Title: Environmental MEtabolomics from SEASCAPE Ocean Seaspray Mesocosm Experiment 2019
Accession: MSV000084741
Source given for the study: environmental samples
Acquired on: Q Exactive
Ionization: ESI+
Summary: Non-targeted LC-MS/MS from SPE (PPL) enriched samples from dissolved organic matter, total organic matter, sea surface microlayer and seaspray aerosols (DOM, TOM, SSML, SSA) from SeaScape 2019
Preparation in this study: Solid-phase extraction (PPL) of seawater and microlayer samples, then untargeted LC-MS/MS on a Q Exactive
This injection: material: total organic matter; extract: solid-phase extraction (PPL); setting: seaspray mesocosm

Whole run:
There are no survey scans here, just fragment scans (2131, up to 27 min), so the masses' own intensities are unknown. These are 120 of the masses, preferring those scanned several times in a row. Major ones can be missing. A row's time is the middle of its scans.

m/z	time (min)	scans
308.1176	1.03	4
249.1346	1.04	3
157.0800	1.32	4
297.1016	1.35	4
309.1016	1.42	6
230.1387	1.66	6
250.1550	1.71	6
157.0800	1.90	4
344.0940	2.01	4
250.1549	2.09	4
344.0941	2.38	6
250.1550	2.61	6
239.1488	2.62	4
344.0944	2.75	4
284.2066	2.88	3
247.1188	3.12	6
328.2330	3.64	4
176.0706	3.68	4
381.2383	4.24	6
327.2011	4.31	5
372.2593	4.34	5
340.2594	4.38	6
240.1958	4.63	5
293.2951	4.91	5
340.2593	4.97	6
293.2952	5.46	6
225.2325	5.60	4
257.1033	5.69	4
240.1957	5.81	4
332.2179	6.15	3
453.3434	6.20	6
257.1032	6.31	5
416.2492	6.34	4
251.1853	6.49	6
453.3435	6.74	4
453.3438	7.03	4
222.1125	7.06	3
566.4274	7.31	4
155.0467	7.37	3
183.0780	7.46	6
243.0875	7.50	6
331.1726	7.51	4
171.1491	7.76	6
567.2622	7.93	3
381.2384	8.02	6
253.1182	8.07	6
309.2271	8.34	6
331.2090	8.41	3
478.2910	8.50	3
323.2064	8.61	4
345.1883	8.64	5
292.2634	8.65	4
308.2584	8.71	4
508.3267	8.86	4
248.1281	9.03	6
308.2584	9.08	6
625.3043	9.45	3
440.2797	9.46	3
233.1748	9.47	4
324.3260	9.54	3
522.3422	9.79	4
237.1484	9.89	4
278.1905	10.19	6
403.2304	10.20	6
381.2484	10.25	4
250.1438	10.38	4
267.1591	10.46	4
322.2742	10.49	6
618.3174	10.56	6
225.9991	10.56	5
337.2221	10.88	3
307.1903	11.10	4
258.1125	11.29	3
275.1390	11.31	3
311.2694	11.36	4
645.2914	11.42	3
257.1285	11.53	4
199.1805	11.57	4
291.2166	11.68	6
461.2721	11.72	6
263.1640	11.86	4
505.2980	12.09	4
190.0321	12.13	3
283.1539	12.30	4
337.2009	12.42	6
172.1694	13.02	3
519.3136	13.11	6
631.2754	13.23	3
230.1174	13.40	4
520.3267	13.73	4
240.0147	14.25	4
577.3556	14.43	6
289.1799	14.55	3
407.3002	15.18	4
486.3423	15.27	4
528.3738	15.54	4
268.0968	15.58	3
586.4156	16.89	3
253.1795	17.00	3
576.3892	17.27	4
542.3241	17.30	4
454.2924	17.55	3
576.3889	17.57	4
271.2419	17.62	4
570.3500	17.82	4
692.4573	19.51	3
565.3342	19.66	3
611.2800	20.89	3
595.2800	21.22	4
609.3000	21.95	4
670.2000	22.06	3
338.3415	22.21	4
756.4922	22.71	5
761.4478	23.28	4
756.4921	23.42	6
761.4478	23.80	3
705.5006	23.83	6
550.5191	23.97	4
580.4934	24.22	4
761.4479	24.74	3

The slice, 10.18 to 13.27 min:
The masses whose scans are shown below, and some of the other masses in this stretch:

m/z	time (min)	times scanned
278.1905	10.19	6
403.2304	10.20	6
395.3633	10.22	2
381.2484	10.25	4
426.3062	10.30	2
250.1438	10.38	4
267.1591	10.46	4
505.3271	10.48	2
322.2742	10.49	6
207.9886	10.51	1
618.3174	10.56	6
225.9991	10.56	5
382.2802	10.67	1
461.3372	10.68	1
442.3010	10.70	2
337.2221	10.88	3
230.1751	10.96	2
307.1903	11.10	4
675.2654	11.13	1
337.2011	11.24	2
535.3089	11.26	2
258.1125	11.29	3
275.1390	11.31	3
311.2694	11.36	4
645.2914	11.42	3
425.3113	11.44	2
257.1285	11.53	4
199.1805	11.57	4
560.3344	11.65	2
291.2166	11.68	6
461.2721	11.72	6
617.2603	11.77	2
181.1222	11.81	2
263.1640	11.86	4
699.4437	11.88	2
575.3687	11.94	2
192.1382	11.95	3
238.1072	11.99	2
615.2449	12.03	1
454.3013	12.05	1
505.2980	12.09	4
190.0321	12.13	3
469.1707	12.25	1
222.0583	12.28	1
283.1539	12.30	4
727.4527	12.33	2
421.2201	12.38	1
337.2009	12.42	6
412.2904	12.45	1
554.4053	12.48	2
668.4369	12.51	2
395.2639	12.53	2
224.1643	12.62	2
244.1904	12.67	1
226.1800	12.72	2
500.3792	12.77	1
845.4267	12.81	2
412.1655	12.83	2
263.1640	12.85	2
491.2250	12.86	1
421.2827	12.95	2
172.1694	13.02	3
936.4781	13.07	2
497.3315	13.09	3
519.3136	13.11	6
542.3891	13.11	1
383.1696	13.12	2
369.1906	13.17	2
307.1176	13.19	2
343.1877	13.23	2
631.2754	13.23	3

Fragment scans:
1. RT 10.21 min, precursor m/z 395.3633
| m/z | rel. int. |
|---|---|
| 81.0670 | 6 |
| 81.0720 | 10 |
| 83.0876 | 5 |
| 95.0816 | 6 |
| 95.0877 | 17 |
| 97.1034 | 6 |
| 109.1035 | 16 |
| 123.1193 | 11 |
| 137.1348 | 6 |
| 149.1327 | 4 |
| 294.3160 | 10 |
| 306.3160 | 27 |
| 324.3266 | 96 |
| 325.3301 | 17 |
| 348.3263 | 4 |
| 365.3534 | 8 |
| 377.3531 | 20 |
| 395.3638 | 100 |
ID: Best ion formula, uncertain: C24H47N2O2+.
Peak formulas, by exact mass: 149.1327 C11H17+ | 294.3160 C20H40N+ (loss of C4H7NO2) | 306.3160 C21H40N+ (loss of C3H7NO2) | 324.3266 C21H42NO+ (loss of C3H5NO) | 348.3263 C23H42NO+ (loss of CH5NO) | 365.3534 C23H45N2O+ (loss of CH2O) | 377.3531 C24H45N2O+ (loss of H2O) | 395.3638 precursor

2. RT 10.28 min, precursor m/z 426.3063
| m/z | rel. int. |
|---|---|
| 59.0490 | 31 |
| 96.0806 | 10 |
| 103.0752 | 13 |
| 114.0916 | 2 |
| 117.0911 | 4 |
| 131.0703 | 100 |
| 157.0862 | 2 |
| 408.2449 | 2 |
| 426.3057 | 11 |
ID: Best ion formula, uncertain: C20H44NO8+.
Peak formulas, by exact mass: 59.0490 C3H7O+ | 103.0752 C5H11O2+ | 117.0911 C6H13O2+ | 131.0703 C6H11O3+ | 426.3057 precursor

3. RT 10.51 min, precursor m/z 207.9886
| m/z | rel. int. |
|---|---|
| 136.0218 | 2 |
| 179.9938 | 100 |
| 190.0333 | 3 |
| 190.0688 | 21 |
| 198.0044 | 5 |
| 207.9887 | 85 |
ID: Likely 2-(1,3-benzothiazol-2-ylsulfanyl)acetic acid, O=C(O)CSc1nc2ccccc2s1 (C9H7NO2S2, [M+H-H2O]+). Likely class: Benzothiazoles.
Peak formulas, by exact mass: 179.9938 C8H6NS2+ (loss of CO) | 207.9887 precursor
Chance of each structure for C9H7NO2S2 [M+H-H2O]+: 2-(1,3-benzothiazol-2-ylsulfanyl)acetic acid, O=C(O)CSc1nc2ccccc2s1, p=79% | not listed, p=21%

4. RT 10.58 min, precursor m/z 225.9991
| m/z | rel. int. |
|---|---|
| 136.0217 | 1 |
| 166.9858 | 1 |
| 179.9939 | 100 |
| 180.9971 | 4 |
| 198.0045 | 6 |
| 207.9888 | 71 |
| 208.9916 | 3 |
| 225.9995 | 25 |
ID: Appears at about the same time as scan 3, and the two masses fit one molecule, C9H7NO2S2, as [M+H-H2O]+ there and [M+H]+ here. Likely 2-(1,3-benzothiazol-2-ylsulfanyl)acetic acid, O=C(O)CSc1nc2ccccc2s1 (C9H7NO2S2, [M+H]+). Likely class: Benzothiazoles.
Peak formulas, by exact mass: 179.9939 C8H6NS2+ (loss of CH2O2) | 198.0045 C8H8NOS2+ (loss of CO) | 207.9888 C9H6NOS2+ (loss of H2O) | 225.9995 precursor
Chance of each structure for C9H7NO2S2 [M+H]+: 2-(1,3-benzothiazol-2-ylsulfanyl)acetic acid, O=C(O)CSc1nc2ccccc2s1, p=79% | not listed, p=21%

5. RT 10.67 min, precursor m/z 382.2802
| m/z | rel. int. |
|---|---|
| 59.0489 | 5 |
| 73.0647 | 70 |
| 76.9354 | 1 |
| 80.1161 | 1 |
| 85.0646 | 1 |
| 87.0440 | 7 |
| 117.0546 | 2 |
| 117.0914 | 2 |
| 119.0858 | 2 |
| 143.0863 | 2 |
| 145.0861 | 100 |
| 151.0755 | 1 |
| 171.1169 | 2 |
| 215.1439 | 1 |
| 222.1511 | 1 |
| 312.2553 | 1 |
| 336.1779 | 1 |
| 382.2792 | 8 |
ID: C18H40NO7+; most likely C18H36O7 as [M+NH4]+. No structure assigned.
Peak formulas, by exact mass: 59.0489 C3H7O+ | 73.0647 C4H9O+ | 87.0440 C4H7O2+ | 145.0861 C7H13O3+ | 382.2792 precursor

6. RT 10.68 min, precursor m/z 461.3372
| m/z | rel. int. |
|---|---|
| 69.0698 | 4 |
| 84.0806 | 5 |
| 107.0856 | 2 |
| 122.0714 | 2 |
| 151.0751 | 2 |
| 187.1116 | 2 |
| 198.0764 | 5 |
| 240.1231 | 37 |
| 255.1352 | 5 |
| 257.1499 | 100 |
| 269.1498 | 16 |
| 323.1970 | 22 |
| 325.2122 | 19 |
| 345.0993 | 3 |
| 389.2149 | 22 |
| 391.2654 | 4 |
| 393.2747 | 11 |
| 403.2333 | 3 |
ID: Precursor loses C5H8 to 393.2747. Candidate ion formulas, none certain: C27H45N2O4+, score 0.67. Top candidate: [M+H]+ of C27H44N2O4. Under C27H45N2O4+: peaks explained: 393.2747 C22H37N2O4+, 325.2122 C17H29N2O4+, 323.1970 C17H27N2O4+, 269.1498 C13H21N2O4+, 257.1499 C12H21N2O4+, 240.1231 C12H18NO4+, 198.0764 C9H12NO4+, 84.0806 C5H10N+, 69.0698 C5H9+.

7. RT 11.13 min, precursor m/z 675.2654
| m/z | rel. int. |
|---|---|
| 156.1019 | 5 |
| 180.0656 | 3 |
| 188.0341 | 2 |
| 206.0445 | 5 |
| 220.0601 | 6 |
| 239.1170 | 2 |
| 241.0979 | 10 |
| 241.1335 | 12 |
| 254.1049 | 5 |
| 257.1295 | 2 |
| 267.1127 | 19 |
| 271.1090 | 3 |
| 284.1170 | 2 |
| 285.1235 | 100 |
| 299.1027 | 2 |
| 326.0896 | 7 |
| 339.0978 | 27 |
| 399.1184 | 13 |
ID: C35H39N4O10+; most likely C35H38N4O10 as [M+H]+. No structure assigned. Likely class: Tetrapyrroles and derivatives.
Peak formulas, by exact mass: 156.1019 C8H14NO2+ | 206.0445 C10H8NO4+ | 220.0601 C11H10NO4+ | 241.0979 C14H13N2O2+ | 241.1335 C15H17N2O+ | 267.1127 C16H15N2O2+ | 285.1235 C16H17N2O3+ | 339.0978 C18H15N2O5+ | 399.1184 C20H19N2O7+

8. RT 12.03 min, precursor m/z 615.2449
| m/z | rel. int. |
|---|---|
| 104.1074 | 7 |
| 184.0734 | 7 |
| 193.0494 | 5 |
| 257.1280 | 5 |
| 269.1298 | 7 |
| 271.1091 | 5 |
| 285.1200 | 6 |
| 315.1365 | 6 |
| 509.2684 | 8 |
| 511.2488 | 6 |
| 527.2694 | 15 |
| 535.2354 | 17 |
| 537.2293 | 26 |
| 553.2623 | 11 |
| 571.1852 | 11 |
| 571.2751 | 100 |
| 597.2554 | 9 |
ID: The ion is C33H35N4O8+. This scan alone may not settle the call. Some main peaks are unassigned, so the spectrum may be mixed.

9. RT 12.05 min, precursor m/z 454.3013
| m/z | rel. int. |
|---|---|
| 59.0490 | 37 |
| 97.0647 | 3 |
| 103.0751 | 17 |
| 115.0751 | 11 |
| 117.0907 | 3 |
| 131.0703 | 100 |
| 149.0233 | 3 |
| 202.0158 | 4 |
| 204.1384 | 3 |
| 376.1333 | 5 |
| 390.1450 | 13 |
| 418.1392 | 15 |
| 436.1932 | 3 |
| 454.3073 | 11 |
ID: Best ion formula, uncertain: C21H44NO9+.
Peak formulas, by exact mass: 59.0490 C3H7O+ | 103.0751 C5H11O2+ | 115.0751 C6H11O2+ | 131.0703 C6H11O3+

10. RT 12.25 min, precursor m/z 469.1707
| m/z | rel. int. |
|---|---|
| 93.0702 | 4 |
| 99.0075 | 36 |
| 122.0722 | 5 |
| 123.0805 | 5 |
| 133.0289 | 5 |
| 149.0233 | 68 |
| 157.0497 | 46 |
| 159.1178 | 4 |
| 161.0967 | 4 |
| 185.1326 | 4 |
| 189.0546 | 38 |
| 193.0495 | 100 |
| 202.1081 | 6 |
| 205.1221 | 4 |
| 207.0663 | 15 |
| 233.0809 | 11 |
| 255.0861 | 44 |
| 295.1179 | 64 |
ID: C22H29O11+; most likely C22H28O11 as [M+H]+. No structure assigned.
Peak formulas, by exact mass: 93.0702 C7H9+ | 99.0075 C4H3O3+ | 123.0805 C8H11O+ | 133.0289 C8H5O2+ | 149.0233 C8H5O3+ | 157.0497 C7H9O4+ | 189.0546 C11H9O3+ | 193.0495 C10H9O4+ | 233.0809 C13H13O4+ | 255.0861 C12H15O6+ | 295.1179 C15H19O6+ (loss of C7H10O5)

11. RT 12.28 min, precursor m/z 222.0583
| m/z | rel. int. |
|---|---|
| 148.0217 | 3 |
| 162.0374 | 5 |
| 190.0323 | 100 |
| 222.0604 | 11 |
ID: Likely methyl 3-(1,3-benzothiazol-2-yl)propanoate, COC(=O)CCc1nc2ccccc2s1 (C11H11NO2S, [M+H]+). Likely class: Benzothiazoles.
Peak formulas, by exact mass: 162.0374 C9H8NS+ (loss of C2H4O2) | 190.0323 C10H8NOS+ (loss of CH4O) | 222.0604 precursor
Chance of each structure for C11H11NO2S [M+H]+: methyl 3-(1,3-benzothiazol-2-yl)propanoate, COC(=O)CCc1nc2ccccc2s1, p=72% | not listed, p=28%

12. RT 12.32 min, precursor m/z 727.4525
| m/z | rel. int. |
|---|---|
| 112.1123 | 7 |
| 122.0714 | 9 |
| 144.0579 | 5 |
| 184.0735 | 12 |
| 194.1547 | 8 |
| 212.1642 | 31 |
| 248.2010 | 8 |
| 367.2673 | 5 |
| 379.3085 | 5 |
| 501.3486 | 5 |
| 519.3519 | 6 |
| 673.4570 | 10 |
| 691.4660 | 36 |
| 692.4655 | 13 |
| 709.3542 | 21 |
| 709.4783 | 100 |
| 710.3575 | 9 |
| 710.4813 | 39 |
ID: Best ion formula, uncertain: C41H63N2O9+. This scan alone may not settle the call.

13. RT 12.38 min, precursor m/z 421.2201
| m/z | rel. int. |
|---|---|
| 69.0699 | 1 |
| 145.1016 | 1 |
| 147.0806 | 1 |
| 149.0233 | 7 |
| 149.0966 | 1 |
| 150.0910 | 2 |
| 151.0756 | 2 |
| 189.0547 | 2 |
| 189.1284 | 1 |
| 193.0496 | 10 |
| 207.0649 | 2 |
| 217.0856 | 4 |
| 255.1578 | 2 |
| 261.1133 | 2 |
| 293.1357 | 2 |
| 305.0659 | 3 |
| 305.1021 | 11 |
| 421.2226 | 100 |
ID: Small ions: 151.0756 C9H11O2+, 150.0910 C9H12NO+, 149.0966 C10H13O+, 145.1016 C11H13+, 69.0699 C5H9+.

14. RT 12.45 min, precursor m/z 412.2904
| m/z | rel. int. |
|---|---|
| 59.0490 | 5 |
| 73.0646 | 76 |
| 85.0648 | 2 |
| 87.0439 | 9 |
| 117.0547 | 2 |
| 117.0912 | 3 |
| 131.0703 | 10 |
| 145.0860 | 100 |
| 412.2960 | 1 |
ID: Best ion formula, uncertain: C19H42NO8+.
Peak formulas, by exact mass: 59.0490 C3H7O+ | 73.0646 C4H9O+ | 87.0439 C4H7O2+ | 131.0703 C6H11O3+ | 145.0860 C7H13O3+

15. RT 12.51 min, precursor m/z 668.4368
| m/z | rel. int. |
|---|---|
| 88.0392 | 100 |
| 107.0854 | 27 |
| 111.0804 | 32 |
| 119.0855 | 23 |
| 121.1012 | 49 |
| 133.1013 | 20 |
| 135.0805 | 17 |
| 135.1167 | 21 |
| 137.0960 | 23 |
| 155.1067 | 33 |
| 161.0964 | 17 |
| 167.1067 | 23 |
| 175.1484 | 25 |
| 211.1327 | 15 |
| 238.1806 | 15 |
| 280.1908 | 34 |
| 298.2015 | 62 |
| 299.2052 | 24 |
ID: Best ion formula, uncertain: C36H62NO10+.
Peak formulas, by exact mass: 88.0392 C3H6NO2+ | 107.0854 C8H11+ | 111.0804 C7H11O+ | 119.0855 C9H11+ | 121.1012 C9H13+ | 133.1013 C10H13+ | 135.0805 C9H11O+ | 135.1167 C10H15+ | 137.0960 C9H13O+ | 155.1067 C9H15O2+ | 161.0964 C11H13O+ | 167.1067 C10H15O2+ | 175.1484 C13H19+ | 211.1327 C12H19O3+ | 238.1806 C14H24NO2+ | 280.1908 C16H26NO3+ | 298.2015 C16H28NO4+

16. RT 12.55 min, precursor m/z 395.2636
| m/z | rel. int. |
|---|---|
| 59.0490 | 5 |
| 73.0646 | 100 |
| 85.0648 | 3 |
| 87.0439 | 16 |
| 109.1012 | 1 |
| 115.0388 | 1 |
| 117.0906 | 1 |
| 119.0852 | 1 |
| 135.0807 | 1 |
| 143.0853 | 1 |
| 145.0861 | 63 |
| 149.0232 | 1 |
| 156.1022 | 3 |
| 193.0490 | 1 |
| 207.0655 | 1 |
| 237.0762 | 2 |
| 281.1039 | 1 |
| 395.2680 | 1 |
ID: Best ion formula, uncertain: C19H39O8+.
Peak formulas, by exact mass: 59.0490 C3H7O+ | 73.0646 C4H9O+ | 87.0439 C4H7O2+ | 145.0861 C7H13O3+ | 395.2680 precursor

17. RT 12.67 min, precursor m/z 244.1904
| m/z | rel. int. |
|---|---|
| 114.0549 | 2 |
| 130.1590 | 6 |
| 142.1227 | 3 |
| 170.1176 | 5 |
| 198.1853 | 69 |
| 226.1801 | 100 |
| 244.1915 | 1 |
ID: Tentatively 5-(dibutylamino)-5-oxopentanoic acid, CCCCN(CCCC)C(=O)CCCC(=O)O (C13H25NO3, [M+H]+). Likely class: Fatty Acyls.
Peak formulas, by exact mass: 130.1590 C8H20N+ (loss of C5H6O3) | 170.1176 C9H16NO2+ (loss of C4H10O) | 198.1853 C12H24NO+ (loss of CH2O2) | 226.1801 C13H24NO2+ (loss of H2O) | 244.1915 precursor
Chance of each structure for C13H25NO3 [M+H]+: 5-(dibutylamino)-5-oxopentanoic acid, CCCCN(CCCC)C(=O)CCCC(=O)O, p=52% | 5-[bis(2-methylpropyl)amino]-5-oxopentanoic acid, CC(C)CN(CC(C)C)C(=O)CCCC(=O)O, p=5% | not listed, p=43%

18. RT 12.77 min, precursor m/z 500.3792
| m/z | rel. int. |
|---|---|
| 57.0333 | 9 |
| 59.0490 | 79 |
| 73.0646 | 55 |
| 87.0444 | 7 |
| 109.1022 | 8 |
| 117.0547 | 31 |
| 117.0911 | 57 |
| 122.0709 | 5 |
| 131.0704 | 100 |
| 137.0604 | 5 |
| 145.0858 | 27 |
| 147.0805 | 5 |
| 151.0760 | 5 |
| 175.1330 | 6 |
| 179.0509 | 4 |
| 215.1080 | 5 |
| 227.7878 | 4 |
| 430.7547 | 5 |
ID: Likely PPG (8), CC(O)COC(C)COC(C)COC(C)COC(C)COC(C)COC(C)COC(C)CO (C24H50O9, [M+NH4]+). Likely class: Organooxygen compounds.
Peak formulas, by exact mass: 57.0333 C3H5O+ | 59.0490 C3H7O+ | 73.0646 C4H9O+ | 87.0444 C4H7O2+ | 117.0547 C5H9O3+ | 117.0911 C6H13O2+ | 131.0704 C6H11O3+ | 137.0604 C8H9O2+ | 145.0858 C7H13O3+ | 147.0805 C10H11O+ | 151.0760 C9H11O2+ | 175.1330 C9H19O3+
Chance of each structure for C24H50O9 [M+NH4]+: PPG (8), CC(O)COC(C)COC(C)COC(C)COC(C)COC(C)COC(C)COC(C)CO, p=74% | CC(O)COCC(C)OC(C)(C)OC(C)COCC(C)OC(C)(C)OC(C)COCC(C)O, p=5% | not listed, p=21%

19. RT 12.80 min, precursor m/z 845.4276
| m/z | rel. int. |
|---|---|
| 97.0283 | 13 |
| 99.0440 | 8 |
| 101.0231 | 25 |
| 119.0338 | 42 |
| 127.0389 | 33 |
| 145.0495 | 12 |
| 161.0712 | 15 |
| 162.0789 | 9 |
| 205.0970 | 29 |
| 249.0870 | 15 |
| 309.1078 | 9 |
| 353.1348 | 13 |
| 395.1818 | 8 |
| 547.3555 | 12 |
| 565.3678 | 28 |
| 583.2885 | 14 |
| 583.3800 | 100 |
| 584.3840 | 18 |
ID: Small ions: 145.0495 C6H9O4+, 127.0389 C6H7O3+, 119.0338 C4H7O4+, 101.0231 C4H5O3+, 99.0440 C5H7O2+, 97.0283 C5H5O2+.

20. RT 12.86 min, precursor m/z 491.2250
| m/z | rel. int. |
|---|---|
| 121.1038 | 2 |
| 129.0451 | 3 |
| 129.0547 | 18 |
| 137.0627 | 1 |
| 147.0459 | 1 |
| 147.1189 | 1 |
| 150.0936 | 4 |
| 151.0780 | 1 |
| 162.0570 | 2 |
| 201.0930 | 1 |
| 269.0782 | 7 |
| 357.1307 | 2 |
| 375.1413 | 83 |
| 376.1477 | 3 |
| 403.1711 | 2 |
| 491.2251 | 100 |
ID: Best ion formula, uncertain: C24H36NaO9+.
Peak formulas, by exact mass: 129.0547 C6H9O3+ | 269.0782 C14H14NaO4+ | 375.1413 C18H24NaO7+ (loss of C6H12O2) | 491.2251 precursor

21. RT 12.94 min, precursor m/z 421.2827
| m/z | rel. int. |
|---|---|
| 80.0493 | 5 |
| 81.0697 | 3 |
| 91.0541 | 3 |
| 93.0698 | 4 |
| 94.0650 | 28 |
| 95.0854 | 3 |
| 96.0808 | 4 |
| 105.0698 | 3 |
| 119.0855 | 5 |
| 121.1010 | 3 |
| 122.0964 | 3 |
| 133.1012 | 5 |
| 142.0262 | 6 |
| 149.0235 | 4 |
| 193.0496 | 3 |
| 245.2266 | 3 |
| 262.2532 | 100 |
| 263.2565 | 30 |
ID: Level 3: related to the [M+H]+ ion of Sphingosyl PE (d18:1), CCCCCCCCCCCCCC=CC(O)C(N)COP(=O)([O-])OCC[NH3+], with -H2 (-2.0157 Da). Likely C20H41N2O5P, observed as [M+H]+. Treat the relationship as a lead only.
Peak formulas, by exact mass: 80.0493 C5H6N+ | 81.0697 C6H9+ | 91.0541 C7H7+ | 93.0698 C7H9+ | 94.0650 C6H8N+ | 95.0854 C7H11+ | 96.0808 C6H10N+ | 105.0698 C8H9+ | 119.0855 C9H11+ | 121.1010 C9H13+ | 133.1012 C10H13+ | 142.0262 C2H9NO4P+ | 245.2266 C18H29+ | 262.2532 C18H32N+

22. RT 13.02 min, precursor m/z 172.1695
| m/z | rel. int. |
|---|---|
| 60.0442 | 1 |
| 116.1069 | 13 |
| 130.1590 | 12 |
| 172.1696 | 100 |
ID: Likely N,N-Dibutylacetamide, CCCCN(CCCC)C(C)=O (C10H21NO, [M+H]+).
Peak formulas, by exact mass: 60.0442 C2H6NO+ (loss of C8H16) | 116.1069 C6H14NO+ (loss of C4H8) | 130.1590 C8H20N+ (loss of C2H2O) | 172.1696 precursor
Chance of each structure for C10H21NO [M+H]+: N,N-Dibutylacetamide, CCCCN(CCCC)C(C)=O, p=71% | not listed, p=29%

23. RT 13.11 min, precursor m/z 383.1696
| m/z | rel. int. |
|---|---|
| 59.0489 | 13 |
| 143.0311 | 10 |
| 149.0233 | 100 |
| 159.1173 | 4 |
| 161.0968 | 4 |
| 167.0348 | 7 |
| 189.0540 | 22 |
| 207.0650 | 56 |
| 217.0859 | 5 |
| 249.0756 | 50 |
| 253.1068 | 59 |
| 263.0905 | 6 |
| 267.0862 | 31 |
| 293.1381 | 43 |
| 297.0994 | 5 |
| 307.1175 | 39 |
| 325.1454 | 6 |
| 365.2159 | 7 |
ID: C19H27O8+; most likely C19H26O8 as [M+H]+. No structure assigned. Likely class: Benzene and substituted derivatives.
Peak formulas, by exact mass: 59.0489 C3H7O+ | 149.0233 C8H5O3+ | 159.1173 C12H15+ | 161.0968 C11H13O+ | 167.0348 C8H7O4+ | 189.0540 C11H9O3+ (loss of C8H18O5) | 207.0650 C11H11O4+ (loss of C8H16O4) | 217.0859 C13H13O3+ (loss of C6H14O5) | 249.0756 C13H13O5+ (loss of C6H14O3) | 253.1068 C13H17O5+ (loss of C6H10O3) | 263.0905 C14H15O5+ (loss of C5H12O3) | 267.0862 C13H15O6+ (loss of C6H12O2) | 293.1381 C16H21O5+ (loss of C3H6O3) | 307.1175 C16H19O6+ (loss of C3H8O2)

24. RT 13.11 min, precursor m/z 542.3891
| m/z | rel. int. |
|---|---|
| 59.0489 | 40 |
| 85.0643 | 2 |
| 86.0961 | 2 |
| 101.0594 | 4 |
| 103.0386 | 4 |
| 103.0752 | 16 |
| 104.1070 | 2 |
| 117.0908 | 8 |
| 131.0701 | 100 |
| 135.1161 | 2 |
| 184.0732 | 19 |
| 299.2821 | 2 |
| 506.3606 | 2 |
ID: C26H56NO10+; most likely C26H52O10 as [M+NH4]+. No structure assigned.
Peak formulas, by exact mass: 59.0489 C3H7O+ | 103.0386 C4H7O3+ | 103.0752 C5H11O2+ | 117.0908 C6H13O2+ | 131.0701 C6H11O3+

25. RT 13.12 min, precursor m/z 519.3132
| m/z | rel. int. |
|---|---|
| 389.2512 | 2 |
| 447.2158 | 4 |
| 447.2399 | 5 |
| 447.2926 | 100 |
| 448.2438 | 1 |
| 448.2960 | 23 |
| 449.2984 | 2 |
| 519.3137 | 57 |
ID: C24H48NaO10+; most likely C24H48O10 as [M+Na]+. No structure assigned. Likely class: Carboxylic acids and derivatives.
Peak formulas, by exact mass: 447.2926 C21H44NaO8+ (loss of C3H4O2) | 519.3137 precursor
Chance of each structure for C24H48O10 [M+Na]+: CC(O)COC(C)COC(C)COC(C)COC(C)COC(C)COC(C)COCCC(=O)O, p=22% | CC(O)COC(C)COC(C)COC(C)COC(C)COC(C)COC(C)COC(C)C(=O)O (in silico), p=4% | CCCCCCCOCCOCCOCCOCCOCCOCCOCCOCCC(=O)O, p=3% | CC(CO)OCC(C)OCC(C)OCC(C)OCC(C)OCC(C)OCC(C)OCCC(=O)O (in silico), p=3% | not listed, p=68%

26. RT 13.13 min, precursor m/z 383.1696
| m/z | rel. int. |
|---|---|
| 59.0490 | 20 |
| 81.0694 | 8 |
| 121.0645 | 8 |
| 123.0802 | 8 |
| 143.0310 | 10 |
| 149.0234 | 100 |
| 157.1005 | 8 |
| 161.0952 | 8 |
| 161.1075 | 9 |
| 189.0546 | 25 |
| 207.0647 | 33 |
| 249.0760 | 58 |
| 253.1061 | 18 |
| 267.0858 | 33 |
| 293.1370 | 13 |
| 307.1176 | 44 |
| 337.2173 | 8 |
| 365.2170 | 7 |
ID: C19H27O8+; most likely C19H26O8 as [M+H]+. No structure assigned.
Peak formulas, by exact mass: 59.0490 C3H7O+ | 81.0694 C6H9+ | 121.0645 C8H9O+ | 123.0802 C8H11O+ | 149.0234 C8H5O3+ | 157.1005 C12H13+ | 161.0952 C11H13O+ | 189.0546 C11H9O3+ (loss of C8H18O5) | 207.0647 C11H11O4+ (loss of C8H16O4) | 249.0760 C13H13O5+ (loss of C6H14O3) | 253.1061 C13H17O5+ (loss of C6H10O3) | 267.0858 C13H15O6+ (loss of C6H12O2) | 307.1176 C16H19O6+ (loss of C3H8O2)

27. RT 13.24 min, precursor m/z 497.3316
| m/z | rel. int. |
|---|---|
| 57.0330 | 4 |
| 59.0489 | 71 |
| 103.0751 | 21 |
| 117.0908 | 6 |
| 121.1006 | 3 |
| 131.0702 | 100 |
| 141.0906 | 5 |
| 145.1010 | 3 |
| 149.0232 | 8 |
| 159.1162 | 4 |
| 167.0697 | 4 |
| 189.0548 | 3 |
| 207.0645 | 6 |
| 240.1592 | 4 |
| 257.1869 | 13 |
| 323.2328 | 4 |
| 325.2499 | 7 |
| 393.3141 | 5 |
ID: Comes out with scan 25, and together they fit one molecule, C24H48O10, as [M+Na]+ there and [M+H]+ here. So this ion is probably C24H49O10+.
Peak formulas, by exact mass: 59.0489 C3H7O+ | 103.0751 C5H11O2+ | 117.0908 C6H13O2+ | 131.0702 C6H11O3+ | 141.0906 C8H13O2+ | 149.0232 C8H5O3+ | 159.1162 C12H15+ | 207.0645 C11H11O4+
Chance of each structure for C24H48O10 [M+H]+: CC(O)COC(C)COC(C)COC(C)COC(C)COC(C)COC(C)COC(C)C(=O)O (in silico), p=18% | CC(O)COC(C)COC(C)COC(C)C(=O)OC(C)COC(C)COC(C)COC(C)CO, p=5% | CC(O)COC(C)COC(C)COC(C)COC(C)COC(C)COC(C)COCCC(=O)O, p=4% | not listed, p=73%

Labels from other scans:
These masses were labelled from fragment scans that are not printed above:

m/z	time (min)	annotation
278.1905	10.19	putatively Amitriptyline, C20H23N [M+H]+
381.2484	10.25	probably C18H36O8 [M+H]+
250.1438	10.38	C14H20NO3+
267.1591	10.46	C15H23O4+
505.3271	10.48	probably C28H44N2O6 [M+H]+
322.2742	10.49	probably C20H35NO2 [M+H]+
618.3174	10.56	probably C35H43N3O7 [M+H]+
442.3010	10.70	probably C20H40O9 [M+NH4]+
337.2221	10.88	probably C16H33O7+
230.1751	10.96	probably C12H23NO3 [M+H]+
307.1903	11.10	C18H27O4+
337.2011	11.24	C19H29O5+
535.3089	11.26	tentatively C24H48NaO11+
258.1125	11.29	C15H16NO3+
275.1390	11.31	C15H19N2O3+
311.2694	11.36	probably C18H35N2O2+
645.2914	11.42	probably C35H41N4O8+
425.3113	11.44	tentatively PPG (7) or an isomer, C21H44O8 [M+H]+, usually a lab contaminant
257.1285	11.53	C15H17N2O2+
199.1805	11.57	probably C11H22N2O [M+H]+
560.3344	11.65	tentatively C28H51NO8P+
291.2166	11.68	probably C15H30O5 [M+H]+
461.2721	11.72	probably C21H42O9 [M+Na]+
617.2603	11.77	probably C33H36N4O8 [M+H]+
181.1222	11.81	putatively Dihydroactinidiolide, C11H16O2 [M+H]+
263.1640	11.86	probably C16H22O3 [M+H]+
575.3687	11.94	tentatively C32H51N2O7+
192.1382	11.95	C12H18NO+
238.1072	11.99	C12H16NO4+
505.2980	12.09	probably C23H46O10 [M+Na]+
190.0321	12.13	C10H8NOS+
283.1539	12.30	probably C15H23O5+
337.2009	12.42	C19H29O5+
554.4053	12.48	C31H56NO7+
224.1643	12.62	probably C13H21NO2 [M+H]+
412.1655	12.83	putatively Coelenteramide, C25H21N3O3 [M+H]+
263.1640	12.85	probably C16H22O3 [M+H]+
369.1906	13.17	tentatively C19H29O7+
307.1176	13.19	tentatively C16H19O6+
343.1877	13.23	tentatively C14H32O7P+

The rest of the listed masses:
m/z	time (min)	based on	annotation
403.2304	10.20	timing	probably [M+Na]+ of the molecule that gives 381.2484 (C18H36O8)
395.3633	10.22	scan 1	tentatively C24H47N2O2+
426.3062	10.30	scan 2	tentatively C20H44NO8+
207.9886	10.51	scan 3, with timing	probably [M+H-H2O]+ of the molecule that gives 225.9991 (likely 2-(1,3-benzothiazol-2-ylsulfanyl)acetic acid), usually a lab contaminant
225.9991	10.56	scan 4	likely 2-(1,3-benzothiazol-2-ylsulfanyl)acetic acid, C9H7NO2S2 [M+H]+, usually a lab contaminant
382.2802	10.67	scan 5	probably C18H36O7 [M+NH4]+
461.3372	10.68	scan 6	not assigned
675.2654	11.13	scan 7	probably C35H38N4O10 [M+H]+
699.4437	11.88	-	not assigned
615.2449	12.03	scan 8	probably C33H35N4O8+ (the spectrum may be mixed)
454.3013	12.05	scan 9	tentatively C21H44NO9+
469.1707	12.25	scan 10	probably C22H28O11 [M+H]+
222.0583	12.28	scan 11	likely methyl 3-(1,3-benzothiazol-2-yl)propanoate, C11H11NO2S [M+H]+
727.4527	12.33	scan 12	tentatively C41H63N2O9+
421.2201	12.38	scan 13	not assigned
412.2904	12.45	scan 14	tentatively C19H42NO8+
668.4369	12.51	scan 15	tentatively C36H62NO10+
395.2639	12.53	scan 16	tentatively C19H39O8+
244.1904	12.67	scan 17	tentatively 5-(dibutylamino)-5-oxopentanoic acid, C13H25NO3 [M+H]+
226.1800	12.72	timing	probably [M+H-H2O]+ of the molecule that gives 244.1904 (tentatively 5-(dibutylamino)-5-oxopentanoic acid)
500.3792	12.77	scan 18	likely PPG (8), C24H50O9 [M+NH4]+, usually a lab contaminant
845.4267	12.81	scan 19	not assigned
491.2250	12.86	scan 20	tentatively C24H36NaO9+
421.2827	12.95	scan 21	probably C20H41N2O5P [M+H]+
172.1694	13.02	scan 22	likely N,N-Dibutylacetamide, C10H21NO [M+H]+, usually a lab contaminant
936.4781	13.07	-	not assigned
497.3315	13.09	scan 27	probably C24H48O10 [M+H]+
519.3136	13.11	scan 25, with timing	probably [M+Na]+ of the molecule that gives 497.3315 (C24H48O10)
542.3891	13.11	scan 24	probably C26H52O10 [M+NH4]+
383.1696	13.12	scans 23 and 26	probably C19H26O8 [M+H]+
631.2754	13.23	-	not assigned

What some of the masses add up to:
- At 10.25 min, 2 masses probably come from one molecule, C18H36O8: 381.2484 [M+H]+ and 403.2304 [M+Na]+.
- At 10.56 min, 2 masses probably come from one molecule, likely 2-(1,3-benzothiazol-2-ylsulfanyl)acetic acid (C9H7NO2S2), usually a lab contaminant: 225.9991 [M+H]+ and 207.9886 [M+H-H2O]+.
- At 12.67 min, 2 masses probably come from one molecule, tentatively 5-(dibutylamino)-5-oxopentanoic acid (C13H25NO3): 244.1904 [M+H]+ and 226.1800 [M+H-H2O]+.
- At 13.09 min, 2 masses probably come from one molecule, C24H48O10: 497.3315 [M+H]+ and 519.3136 [M+Na]+.